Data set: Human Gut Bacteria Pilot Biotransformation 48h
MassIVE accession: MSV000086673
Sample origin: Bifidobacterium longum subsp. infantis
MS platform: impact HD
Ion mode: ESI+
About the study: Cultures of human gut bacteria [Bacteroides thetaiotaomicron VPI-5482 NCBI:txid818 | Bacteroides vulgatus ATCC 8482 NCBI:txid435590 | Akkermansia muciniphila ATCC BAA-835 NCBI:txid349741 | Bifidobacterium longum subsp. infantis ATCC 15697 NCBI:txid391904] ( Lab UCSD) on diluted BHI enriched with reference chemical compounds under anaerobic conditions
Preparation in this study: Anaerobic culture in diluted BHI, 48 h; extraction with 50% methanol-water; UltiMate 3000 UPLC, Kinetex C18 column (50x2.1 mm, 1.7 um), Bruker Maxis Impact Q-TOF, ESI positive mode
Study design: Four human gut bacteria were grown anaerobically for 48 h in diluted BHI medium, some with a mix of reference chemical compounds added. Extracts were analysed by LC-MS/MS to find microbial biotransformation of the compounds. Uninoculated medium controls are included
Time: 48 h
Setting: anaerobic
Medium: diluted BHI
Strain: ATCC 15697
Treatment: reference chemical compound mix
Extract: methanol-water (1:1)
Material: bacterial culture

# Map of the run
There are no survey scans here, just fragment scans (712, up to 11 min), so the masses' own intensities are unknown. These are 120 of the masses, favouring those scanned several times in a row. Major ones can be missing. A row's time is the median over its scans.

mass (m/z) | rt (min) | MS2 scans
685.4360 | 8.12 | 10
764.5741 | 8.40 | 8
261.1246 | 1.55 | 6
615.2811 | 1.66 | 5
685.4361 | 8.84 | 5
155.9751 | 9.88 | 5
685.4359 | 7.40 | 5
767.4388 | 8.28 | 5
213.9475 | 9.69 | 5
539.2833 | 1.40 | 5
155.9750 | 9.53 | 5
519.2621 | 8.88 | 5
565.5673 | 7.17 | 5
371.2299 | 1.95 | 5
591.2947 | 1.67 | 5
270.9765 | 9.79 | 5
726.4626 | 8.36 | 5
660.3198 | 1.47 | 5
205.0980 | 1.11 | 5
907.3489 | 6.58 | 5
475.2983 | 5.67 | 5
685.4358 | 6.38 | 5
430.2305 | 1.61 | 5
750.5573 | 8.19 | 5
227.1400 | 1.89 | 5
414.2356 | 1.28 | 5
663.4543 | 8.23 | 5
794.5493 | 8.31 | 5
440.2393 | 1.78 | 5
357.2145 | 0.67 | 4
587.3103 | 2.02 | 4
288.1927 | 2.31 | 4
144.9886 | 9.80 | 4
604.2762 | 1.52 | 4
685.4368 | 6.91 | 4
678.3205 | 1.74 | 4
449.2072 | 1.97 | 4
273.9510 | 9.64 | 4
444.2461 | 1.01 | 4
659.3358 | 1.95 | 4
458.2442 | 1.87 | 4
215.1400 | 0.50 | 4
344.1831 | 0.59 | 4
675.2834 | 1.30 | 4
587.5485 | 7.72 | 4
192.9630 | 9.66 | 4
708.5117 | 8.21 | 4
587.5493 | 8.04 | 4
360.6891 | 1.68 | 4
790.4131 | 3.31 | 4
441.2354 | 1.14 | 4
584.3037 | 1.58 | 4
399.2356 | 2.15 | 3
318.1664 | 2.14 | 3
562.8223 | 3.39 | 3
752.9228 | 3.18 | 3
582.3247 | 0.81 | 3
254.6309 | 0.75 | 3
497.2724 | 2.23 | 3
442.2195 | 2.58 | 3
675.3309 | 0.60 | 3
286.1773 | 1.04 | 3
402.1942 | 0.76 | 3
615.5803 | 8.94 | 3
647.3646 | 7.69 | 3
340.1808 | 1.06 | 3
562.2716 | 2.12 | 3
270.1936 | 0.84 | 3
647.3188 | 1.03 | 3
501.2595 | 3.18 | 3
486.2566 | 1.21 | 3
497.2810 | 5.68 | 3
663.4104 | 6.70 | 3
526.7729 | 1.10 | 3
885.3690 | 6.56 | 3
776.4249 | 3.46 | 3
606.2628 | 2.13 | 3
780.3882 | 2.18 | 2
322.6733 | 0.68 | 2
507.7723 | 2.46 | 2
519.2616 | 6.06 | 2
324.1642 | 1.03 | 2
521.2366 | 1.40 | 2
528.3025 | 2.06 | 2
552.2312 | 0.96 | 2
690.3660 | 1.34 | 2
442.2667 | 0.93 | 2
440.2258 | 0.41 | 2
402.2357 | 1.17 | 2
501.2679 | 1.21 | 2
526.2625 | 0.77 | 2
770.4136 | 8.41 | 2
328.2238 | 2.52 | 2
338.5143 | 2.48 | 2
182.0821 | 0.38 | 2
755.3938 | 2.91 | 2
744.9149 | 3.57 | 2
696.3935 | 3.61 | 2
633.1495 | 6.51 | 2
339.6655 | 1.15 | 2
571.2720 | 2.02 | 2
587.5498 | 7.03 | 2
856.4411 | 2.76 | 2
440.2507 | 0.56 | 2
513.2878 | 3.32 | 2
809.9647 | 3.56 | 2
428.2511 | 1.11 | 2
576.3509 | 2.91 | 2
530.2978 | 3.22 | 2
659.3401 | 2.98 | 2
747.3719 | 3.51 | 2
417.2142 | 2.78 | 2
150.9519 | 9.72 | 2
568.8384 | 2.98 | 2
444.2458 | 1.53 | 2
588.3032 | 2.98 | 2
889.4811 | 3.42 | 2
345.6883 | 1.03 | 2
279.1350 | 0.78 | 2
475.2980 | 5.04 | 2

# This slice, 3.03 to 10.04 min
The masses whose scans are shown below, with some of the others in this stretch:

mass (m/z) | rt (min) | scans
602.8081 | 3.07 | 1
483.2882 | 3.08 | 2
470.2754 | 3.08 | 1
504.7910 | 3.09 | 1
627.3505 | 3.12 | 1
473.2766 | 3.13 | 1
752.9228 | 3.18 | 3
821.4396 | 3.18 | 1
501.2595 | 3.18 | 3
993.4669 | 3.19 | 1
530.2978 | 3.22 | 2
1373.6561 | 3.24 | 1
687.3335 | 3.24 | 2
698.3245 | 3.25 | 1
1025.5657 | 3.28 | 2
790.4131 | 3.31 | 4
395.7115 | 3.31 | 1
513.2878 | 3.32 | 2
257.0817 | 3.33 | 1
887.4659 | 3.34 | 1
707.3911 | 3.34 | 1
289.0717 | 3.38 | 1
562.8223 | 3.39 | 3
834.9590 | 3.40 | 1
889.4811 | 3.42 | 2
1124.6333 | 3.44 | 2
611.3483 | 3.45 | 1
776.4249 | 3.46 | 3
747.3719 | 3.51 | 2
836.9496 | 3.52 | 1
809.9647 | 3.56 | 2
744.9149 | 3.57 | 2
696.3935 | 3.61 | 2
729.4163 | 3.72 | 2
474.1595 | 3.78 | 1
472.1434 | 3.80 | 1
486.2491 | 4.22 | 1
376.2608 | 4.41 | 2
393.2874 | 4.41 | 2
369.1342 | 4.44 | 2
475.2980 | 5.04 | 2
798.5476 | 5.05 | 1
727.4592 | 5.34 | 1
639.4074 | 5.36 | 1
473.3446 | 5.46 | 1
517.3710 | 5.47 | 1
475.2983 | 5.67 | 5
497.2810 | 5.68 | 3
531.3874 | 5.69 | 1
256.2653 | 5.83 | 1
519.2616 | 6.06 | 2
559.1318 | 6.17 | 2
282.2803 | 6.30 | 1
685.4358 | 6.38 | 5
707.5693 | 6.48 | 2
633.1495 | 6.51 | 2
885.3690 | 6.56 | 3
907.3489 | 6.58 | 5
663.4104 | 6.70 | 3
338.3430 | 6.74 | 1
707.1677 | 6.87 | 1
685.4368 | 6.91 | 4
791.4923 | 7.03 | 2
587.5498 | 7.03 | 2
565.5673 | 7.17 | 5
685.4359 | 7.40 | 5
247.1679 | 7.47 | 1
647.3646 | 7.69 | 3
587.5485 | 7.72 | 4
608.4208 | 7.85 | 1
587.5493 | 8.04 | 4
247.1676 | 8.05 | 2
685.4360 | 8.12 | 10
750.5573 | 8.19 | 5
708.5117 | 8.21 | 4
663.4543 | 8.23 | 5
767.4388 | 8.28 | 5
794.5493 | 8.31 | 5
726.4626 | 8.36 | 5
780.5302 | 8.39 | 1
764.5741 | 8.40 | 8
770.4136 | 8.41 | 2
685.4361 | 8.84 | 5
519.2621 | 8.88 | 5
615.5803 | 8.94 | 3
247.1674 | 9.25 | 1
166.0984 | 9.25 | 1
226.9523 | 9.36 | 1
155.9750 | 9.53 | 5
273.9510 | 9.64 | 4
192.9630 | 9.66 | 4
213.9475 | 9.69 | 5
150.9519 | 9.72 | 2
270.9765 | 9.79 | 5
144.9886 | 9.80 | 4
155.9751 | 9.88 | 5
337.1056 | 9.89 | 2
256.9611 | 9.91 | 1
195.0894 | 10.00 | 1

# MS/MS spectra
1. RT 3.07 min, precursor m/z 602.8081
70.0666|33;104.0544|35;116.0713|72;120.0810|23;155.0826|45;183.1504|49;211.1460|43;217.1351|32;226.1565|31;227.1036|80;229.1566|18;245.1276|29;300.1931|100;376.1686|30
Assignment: Small ions: 155.0826 C7H11N2O2+, 120.0810 C8H10N+, 116.0713 C5H10NO2+. Often a marker: 120.0810 (phenylalanine immonium); isomers are possible. Formula: undetermined. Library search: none.

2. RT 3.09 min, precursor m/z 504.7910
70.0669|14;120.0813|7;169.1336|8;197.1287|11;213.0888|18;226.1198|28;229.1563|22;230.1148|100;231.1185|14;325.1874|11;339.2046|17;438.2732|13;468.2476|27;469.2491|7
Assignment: Small ions: 120.0813 C8H10N+. Formula: undetermined. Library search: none.

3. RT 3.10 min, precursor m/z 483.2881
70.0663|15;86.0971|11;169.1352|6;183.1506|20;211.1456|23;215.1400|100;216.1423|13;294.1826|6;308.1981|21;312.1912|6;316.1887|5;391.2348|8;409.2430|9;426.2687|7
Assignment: Small ions: 169.1352 C9H17N2O+, 86.0971 C5H12N+. Formula: undetermined. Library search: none.

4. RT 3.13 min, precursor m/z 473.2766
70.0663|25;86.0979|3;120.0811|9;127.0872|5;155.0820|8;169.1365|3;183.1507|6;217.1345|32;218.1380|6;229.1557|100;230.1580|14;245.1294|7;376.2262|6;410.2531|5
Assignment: Small ions: 120.0811 C8H10N+. Candidate ion formulas, none certain: C25H37N4O5+, score 0.16. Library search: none.

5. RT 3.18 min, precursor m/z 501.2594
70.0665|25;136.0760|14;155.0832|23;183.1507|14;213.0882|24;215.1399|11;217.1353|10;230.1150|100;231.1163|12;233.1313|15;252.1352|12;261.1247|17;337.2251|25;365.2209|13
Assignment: Formula: undetermined. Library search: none.

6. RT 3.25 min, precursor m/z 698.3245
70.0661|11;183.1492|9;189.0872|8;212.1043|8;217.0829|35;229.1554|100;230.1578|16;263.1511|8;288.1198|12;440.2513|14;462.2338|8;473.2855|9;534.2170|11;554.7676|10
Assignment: Small ions: 70.0661 C4H8N+. Formula: undetermined. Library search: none.

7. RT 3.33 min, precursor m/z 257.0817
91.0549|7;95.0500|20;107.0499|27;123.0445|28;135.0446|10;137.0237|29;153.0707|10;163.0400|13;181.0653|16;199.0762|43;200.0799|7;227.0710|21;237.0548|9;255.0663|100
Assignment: Composition C15H13O4+; not identified further. Class: Isoflavonoids.
Annotated peaks:
91.0549 C7H7+
95.0500 C6H7O+
107.0499 C7H7O+
123.0445 C7H7O2+
135.0446 C8H7O2+
137.0237 C7H5O3+
153.0707 C12H9+
163.0400 C9H7O3+
181.0653 C13H9O+
199.0762 C13H11O2+
227.0710 C14H11O3+

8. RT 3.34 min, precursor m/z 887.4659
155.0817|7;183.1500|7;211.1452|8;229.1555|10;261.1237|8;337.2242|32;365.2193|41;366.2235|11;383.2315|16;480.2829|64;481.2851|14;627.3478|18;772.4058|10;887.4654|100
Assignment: Formula: undetermined. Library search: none.

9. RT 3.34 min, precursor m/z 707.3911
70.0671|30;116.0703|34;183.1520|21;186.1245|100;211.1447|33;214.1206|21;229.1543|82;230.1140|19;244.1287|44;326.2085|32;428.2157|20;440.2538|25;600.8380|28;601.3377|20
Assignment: Formula: undetermined. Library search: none.

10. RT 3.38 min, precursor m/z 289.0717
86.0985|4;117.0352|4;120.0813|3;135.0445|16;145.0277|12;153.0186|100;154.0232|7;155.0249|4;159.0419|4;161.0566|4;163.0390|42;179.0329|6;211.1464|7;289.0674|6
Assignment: Ion formula probably C15H13O6+. The call may need more than this one scan.
Annotated peaks:
117.0352 C8H5O+
135.0445 C8H7O2+
153.0186 C7H5O4+
163.0390 C9H7O3+

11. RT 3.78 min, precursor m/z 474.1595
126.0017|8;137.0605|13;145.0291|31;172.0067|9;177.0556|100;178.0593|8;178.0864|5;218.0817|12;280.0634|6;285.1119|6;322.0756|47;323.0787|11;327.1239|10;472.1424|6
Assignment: Ion C24H28NO7S+, likely [M+H]+ of C24H27NO7S; structure open.
Annotated peaks:
126.0017 C5H4NOS+
137.0605 C8H9O2+
145.0291 C9H5O2+
172.0067 C6H6NO3S+
177.0556 C10H9O3+
178.0864 C10H12NO2+
218.0817 C12H12NO3+
322.0756 C15H16NO5S+
327.1239 C19H19O5+

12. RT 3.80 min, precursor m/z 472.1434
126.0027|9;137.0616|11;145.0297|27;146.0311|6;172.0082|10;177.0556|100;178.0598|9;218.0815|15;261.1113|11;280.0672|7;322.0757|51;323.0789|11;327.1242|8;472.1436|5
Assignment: Ion C24H26NO7S+, likely [M+H]+ of C24H25NO7S; structure open.
Structure candidates for C24H25NO7S [M+H]+, most likely first:
COc1cc(C=CC(=O)C=C(C=Cc2ccc(O)c(OC)c2)NC(CS)C(=O)O)ccc1O: 0.12
not listed: 0.88
Annotated peaks:
137.0616 C8H9O2+
145.0297 C9H5O2+
172.0082 C6H6NO3S+
177.0556 C10H9O3+
322.0757 C15H16NO5S+
327.1242 C19H19O5+
472.1436 precursor

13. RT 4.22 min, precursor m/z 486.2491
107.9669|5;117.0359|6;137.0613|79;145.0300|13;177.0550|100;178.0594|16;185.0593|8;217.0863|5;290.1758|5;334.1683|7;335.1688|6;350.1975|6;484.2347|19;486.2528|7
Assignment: Ion formula probably C27H36NO7+.
Annotated peaks:
137.0613 C8H9O2+
145.0300 C9H5O2+
177.0550 C10H9O3+
290.1758 C17H24NO3+
334.1683 C18H24NO5+
350.1975 C19H28NO5+
486.2528 precursor

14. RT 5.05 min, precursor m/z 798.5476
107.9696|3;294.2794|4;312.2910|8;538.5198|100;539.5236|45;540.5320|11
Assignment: Composition C40H81NO12P+; not identified further.

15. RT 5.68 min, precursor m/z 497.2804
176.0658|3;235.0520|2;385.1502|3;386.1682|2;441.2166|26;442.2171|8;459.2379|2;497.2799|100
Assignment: Ion formula probably C24H41N4O5S+. A better scan would help confirm this.

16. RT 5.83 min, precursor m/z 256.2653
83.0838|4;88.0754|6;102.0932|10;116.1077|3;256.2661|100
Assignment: Composition C16H34NO+; not identified further. A better scan would help confirm this.

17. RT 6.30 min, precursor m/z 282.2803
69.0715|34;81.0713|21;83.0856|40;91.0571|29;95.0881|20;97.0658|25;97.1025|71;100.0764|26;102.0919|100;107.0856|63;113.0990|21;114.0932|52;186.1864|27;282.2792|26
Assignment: Ion C18H36NO+, likely [M+H]+ of C18H35NO; structure open.
Annotated peaks:
81.0713 C6H9+
83.0856 C6H11+
97.0658 C6H9O+
97.1025 C7H13+
100.0764 C5H10NO+
102.0919 C5H12NO+
107.0856 C8H11+
186.1864 C11H24NO+
282.2792 precursor

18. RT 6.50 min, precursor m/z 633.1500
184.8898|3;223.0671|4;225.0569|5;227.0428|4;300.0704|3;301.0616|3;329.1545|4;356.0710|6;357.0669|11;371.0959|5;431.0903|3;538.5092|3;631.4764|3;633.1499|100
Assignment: Likely siloxane background ion. A better scan would help confirm this.

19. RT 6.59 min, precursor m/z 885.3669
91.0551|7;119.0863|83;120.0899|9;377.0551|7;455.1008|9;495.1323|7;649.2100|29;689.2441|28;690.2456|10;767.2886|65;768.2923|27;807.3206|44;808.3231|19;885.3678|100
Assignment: Neutral losses: C6H6 to 807.3206. Small ions: 119.0863 C9H11+, 91.0551 C7H7+. Formula: undetermined. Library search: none.

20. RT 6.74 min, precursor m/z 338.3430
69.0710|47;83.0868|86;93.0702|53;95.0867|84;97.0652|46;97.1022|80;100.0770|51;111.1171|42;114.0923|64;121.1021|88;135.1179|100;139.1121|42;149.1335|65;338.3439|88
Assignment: Ion C22H44NO+, likely [M+H]+ of C22H43NO; structure open.
Annotated peaks:
69.0710 C5H9+
83.0868 C6H11+
93.0702 C7H9+
95.0867 C7H11+
97.0652 C6H9O+
97.1022 C7H13+
100.0770 C5H10NO+
111.1171 C8H15+
114.0923 C6H12NO+
121.1021 C9H13+
135.1179 C10H15+
139.1121 C9H15O+
149.1335 C11H17+
338.3439 precursor

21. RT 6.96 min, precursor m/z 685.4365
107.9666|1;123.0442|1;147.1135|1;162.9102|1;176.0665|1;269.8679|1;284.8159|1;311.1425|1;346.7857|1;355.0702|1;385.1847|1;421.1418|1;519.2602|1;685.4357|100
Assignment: Likely siloxane background ion. A better scan would help confirm this.

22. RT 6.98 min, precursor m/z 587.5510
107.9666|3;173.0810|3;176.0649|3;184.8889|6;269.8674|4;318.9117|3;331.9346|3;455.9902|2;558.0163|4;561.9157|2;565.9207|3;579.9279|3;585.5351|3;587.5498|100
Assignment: Likely inorganic or metal-containing ion.

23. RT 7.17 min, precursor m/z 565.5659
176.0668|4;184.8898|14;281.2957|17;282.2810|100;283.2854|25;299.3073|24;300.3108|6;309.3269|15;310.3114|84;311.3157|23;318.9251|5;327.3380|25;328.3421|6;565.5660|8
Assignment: Likely N-[2-(hexadecanoylamino)ethyl]octadecanamide, CCCCCCCCCCCCCCCCCC(=O)NCCNC(=O)CCCCCCCCCCCCCCC or a close isomer (C36H72N2O2, [M+H]+). Class: Fatty Acyls.
Annotated peaks:
281.2957 C18H37N2+
282.2810 C18H36NO+
299.3073 C18H39N2O+
310.3114 C20H40NO+
327.3380 C20H43N2O+
565.5660 precursor

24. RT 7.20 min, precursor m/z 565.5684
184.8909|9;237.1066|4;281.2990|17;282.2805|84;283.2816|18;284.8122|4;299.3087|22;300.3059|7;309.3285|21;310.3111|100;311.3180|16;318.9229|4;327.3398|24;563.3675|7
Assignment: Ion formula probably C36H73N2O2+. The call may need more than this one scan.
Structure candidates for C36H72N2O2 [M+H]+, most likely first:
N-[2-(hexadecanoylamino)ethyl]octadecanamide, CCCCCCCCCCCCCCCCCC(=O)NCCNC(=O)CCCCCCCCCCCCCCC: 0.11
CCCCCCCCCCCCCCCC(=O)NCCN(CC)C(=O)CCCCCCCCCCCCCCC (in silico): 0.05
not listed: 0.84
Annotated peaks:
282.2805 C18H36NO+
299.3087 C18H39N2O+
309.3285 C20H41N2+
310.3111 C20H40NO+
327.3398 C20H43N2O+

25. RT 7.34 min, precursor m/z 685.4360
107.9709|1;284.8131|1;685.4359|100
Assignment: Likely siloxane background ion. A better scan would help confirm this.

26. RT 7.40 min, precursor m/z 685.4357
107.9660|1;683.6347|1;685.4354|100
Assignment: Likely siloxane background ion. A better scan would help confirm this.

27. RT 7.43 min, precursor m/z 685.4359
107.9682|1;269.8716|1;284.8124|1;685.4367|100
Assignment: Likely siloxane background ion. A better scan would help confirm this.

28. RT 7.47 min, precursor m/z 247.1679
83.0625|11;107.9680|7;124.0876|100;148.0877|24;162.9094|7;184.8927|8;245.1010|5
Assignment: Ion formula probably C12H19N6+.
Annotated peaks:
124.0876 C6H10N3+
148.0877 C8H10N3+

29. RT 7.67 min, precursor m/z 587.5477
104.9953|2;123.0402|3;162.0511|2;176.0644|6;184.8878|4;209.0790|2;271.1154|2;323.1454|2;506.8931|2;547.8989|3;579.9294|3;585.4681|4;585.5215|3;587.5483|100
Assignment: Likely inorganic or metal-containing ion. A better scan would help confirm this.

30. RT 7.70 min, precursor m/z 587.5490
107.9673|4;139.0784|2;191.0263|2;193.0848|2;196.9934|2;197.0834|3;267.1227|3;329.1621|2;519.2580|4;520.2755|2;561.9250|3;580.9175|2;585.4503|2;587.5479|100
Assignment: Likely inorganic or metal-containing ion. A better scan would help confirm this.

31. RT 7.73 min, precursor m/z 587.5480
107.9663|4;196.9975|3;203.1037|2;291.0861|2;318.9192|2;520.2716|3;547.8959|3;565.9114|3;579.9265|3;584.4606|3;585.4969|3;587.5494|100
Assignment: Likely inorganic or metal-containing ion. A better scan would help confirm this.

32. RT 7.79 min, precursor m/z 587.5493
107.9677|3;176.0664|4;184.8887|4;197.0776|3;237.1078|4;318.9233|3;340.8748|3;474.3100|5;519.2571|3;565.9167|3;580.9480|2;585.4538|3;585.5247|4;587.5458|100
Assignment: Likely inorganic or metal-containing ion. A better scan would help confirm this.

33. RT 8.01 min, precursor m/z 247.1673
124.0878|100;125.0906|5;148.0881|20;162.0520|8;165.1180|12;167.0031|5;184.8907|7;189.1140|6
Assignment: Ion formula probably C12H19N6+.
Annotated peaks:
124.0878 C6H10N3+
148.0881 C8H10N3+
189.1140 C10H13N4+

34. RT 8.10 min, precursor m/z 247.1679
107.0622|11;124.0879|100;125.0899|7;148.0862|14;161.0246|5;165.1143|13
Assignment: Ion formula probably C12H19N6+.
Annotated peaks:
124.0879 C6H10N3+
165.1143 C8H13N4+

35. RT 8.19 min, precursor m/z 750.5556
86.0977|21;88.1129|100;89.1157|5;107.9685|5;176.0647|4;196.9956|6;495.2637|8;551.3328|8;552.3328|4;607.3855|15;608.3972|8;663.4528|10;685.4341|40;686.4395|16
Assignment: Small ions: 88.1129 C5H14N+, 86.0977 C5H12N+. Often a marker: 86.0977 (leucine or isoleucine immonium); isomers are possible. Formula: undetermined. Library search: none.

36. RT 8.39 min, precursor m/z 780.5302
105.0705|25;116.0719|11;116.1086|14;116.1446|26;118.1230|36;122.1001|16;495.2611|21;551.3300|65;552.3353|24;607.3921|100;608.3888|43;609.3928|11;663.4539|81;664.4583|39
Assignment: Small ions: 118.1230 C6H16NO+, 116.1446 C7H18N+, 116.0719 C5H10NO2+, 105.0705 C8H9+. Formula: undetermined. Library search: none.

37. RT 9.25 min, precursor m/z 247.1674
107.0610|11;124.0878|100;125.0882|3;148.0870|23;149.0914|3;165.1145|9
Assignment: Ion formula probably C12H19N6+.
Annotated peaks:
107.0610 C6H7N2+
124.0878 C6H10N3+
148.0870 C8H10N3+
165.1145 C8H13N4+

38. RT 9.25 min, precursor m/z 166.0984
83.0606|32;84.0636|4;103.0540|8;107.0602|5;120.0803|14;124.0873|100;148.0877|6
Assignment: Ion C8H12N3O+, likely [M+H]+ of C8H11N3O; structure open.
Annotated peaks:
83.0606 C4H7N2+
107.0602 C6H7N2+
124.0873 C6H10N3+
148.0877 C8H10N3+

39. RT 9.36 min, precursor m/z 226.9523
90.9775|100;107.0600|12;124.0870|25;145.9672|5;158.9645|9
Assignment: Likely salt cluster ion.

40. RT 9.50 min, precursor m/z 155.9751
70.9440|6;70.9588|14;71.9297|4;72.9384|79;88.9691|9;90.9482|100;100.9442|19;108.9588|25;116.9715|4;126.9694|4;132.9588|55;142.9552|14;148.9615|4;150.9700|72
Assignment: Likely inorganic or metal-containing ion.

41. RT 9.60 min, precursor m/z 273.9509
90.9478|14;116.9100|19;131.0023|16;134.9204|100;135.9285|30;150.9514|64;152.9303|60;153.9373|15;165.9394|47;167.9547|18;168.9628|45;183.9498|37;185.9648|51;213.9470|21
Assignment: Likely inorganic or metal-containing ion.

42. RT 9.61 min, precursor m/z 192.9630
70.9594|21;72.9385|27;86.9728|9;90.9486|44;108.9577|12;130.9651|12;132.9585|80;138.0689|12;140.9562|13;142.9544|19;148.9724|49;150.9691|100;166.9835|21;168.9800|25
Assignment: Likely inorganic or metal-containing ion.

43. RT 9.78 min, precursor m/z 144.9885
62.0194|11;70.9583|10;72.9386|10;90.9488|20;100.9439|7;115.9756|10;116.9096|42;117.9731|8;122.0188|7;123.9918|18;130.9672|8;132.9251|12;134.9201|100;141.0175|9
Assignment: Likely inorganic or metal-containing ion.

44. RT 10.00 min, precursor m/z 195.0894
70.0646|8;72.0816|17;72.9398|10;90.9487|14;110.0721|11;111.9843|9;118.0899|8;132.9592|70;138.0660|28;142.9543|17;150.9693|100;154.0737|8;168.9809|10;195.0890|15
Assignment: Small ions: 110.0721 C5H8N3+, 72.0816 C4H10N+. Formula: undetermined. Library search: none.

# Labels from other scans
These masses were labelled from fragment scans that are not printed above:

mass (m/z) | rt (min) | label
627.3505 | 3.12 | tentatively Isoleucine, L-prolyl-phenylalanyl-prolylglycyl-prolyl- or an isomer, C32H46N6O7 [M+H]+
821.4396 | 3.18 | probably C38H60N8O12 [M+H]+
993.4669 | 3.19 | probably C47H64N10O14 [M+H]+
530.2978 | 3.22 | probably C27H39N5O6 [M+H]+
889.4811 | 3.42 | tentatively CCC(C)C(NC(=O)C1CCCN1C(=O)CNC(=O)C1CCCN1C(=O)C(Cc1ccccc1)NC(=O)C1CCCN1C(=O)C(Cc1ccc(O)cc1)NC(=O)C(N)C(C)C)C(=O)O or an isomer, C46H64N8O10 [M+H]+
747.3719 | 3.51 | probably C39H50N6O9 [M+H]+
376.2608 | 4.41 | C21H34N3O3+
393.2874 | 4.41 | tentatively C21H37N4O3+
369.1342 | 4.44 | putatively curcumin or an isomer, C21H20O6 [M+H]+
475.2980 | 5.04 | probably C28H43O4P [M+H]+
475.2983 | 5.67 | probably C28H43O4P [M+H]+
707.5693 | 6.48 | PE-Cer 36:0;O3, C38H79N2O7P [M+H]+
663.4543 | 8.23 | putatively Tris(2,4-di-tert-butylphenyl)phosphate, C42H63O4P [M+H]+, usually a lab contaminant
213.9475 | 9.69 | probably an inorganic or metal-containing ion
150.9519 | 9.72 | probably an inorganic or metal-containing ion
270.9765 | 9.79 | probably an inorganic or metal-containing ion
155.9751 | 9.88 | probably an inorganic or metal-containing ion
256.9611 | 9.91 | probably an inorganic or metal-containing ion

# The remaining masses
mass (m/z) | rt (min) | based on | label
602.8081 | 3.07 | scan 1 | unknown
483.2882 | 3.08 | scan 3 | unknown
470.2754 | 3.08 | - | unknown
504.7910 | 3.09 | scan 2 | unknown
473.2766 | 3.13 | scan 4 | unknown
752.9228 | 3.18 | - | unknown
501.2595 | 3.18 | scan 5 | unknown
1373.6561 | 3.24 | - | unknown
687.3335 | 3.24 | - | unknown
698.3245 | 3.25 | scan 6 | unknown
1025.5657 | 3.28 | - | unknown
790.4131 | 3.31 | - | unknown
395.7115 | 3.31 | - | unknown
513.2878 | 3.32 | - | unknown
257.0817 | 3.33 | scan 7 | C15H13O4+
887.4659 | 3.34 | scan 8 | unknown
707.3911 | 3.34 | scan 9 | unknown
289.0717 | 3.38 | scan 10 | tentatively C15H13O6+
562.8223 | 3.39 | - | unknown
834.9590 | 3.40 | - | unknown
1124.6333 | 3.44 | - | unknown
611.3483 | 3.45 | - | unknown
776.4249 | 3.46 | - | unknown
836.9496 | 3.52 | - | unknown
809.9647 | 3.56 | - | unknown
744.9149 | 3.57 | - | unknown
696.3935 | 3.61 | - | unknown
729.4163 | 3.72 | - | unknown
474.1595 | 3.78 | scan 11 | probably C24H27NO7S [M+H]+
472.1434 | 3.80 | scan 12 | probably C24H25NO7S [M+H]+
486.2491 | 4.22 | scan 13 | tentatively C27H36NO7+
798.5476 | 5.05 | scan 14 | probably C40H81NO12P+
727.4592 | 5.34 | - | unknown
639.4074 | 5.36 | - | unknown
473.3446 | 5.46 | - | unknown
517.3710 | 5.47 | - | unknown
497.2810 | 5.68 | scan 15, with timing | tentatively C24H41N4O5S+, though it may just be [M+Na]+ of the molecule that gives 475.2983 (C28H43O4P)
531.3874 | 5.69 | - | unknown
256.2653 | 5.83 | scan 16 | probably C16H34NO+
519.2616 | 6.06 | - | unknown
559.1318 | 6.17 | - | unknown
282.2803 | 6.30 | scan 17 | probably C18H35NO [M+H]+
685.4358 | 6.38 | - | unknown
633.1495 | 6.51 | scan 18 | probably a siloxane background ion
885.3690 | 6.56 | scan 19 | unknown
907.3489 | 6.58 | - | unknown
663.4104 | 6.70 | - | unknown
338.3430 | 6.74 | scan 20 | probably C22H43NO [M+H]+
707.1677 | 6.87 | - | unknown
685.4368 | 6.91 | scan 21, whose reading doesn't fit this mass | unknown
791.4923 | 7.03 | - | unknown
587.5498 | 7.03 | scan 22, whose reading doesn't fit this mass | unknown
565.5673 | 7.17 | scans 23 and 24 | likely N-[2-(hexadecanoylamino)ethyl]octadecanamide or an isomer, C36H72N2O2 [M+H]+, usually a lab contaminant
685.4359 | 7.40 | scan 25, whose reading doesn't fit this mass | unknown
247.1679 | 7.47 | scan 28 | tentatively C12H19N6+
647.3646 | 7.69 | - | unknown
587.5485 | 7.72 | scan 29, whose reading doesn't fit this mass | unknown
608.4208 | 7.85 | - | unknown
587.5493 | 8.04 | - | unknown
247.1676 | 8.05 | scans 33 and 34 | tentatively C12H19N6+
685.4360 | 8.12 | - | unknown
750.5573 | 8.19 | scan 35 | unknown
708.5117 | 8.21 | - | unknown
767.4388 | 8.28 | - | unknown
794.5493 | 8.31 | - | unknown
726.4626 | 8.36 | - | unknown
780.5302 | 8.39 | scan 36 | unknown
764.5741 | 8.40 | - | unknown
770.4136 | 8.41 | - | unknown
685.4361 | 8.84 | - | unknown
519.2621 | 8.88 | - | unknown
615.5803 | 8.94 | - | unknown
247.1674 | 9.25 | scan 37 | tentatively C12H19N6+
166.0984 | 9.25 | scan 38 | probably C8H11N3O [M+H]+
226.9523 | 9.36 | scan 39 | probably a salt cluster ion
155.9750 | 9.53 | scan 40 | probably an inorganic or metal-containing ion
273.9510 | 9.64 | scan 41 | probably an inorganic or metal-containing ion
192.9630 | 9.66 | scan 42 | probably an inorganic or metal-containing ion
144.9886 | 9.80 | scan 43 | probably an inorganic or metal-containing ion
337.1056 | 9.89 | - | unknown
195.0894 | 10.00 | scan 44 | unknown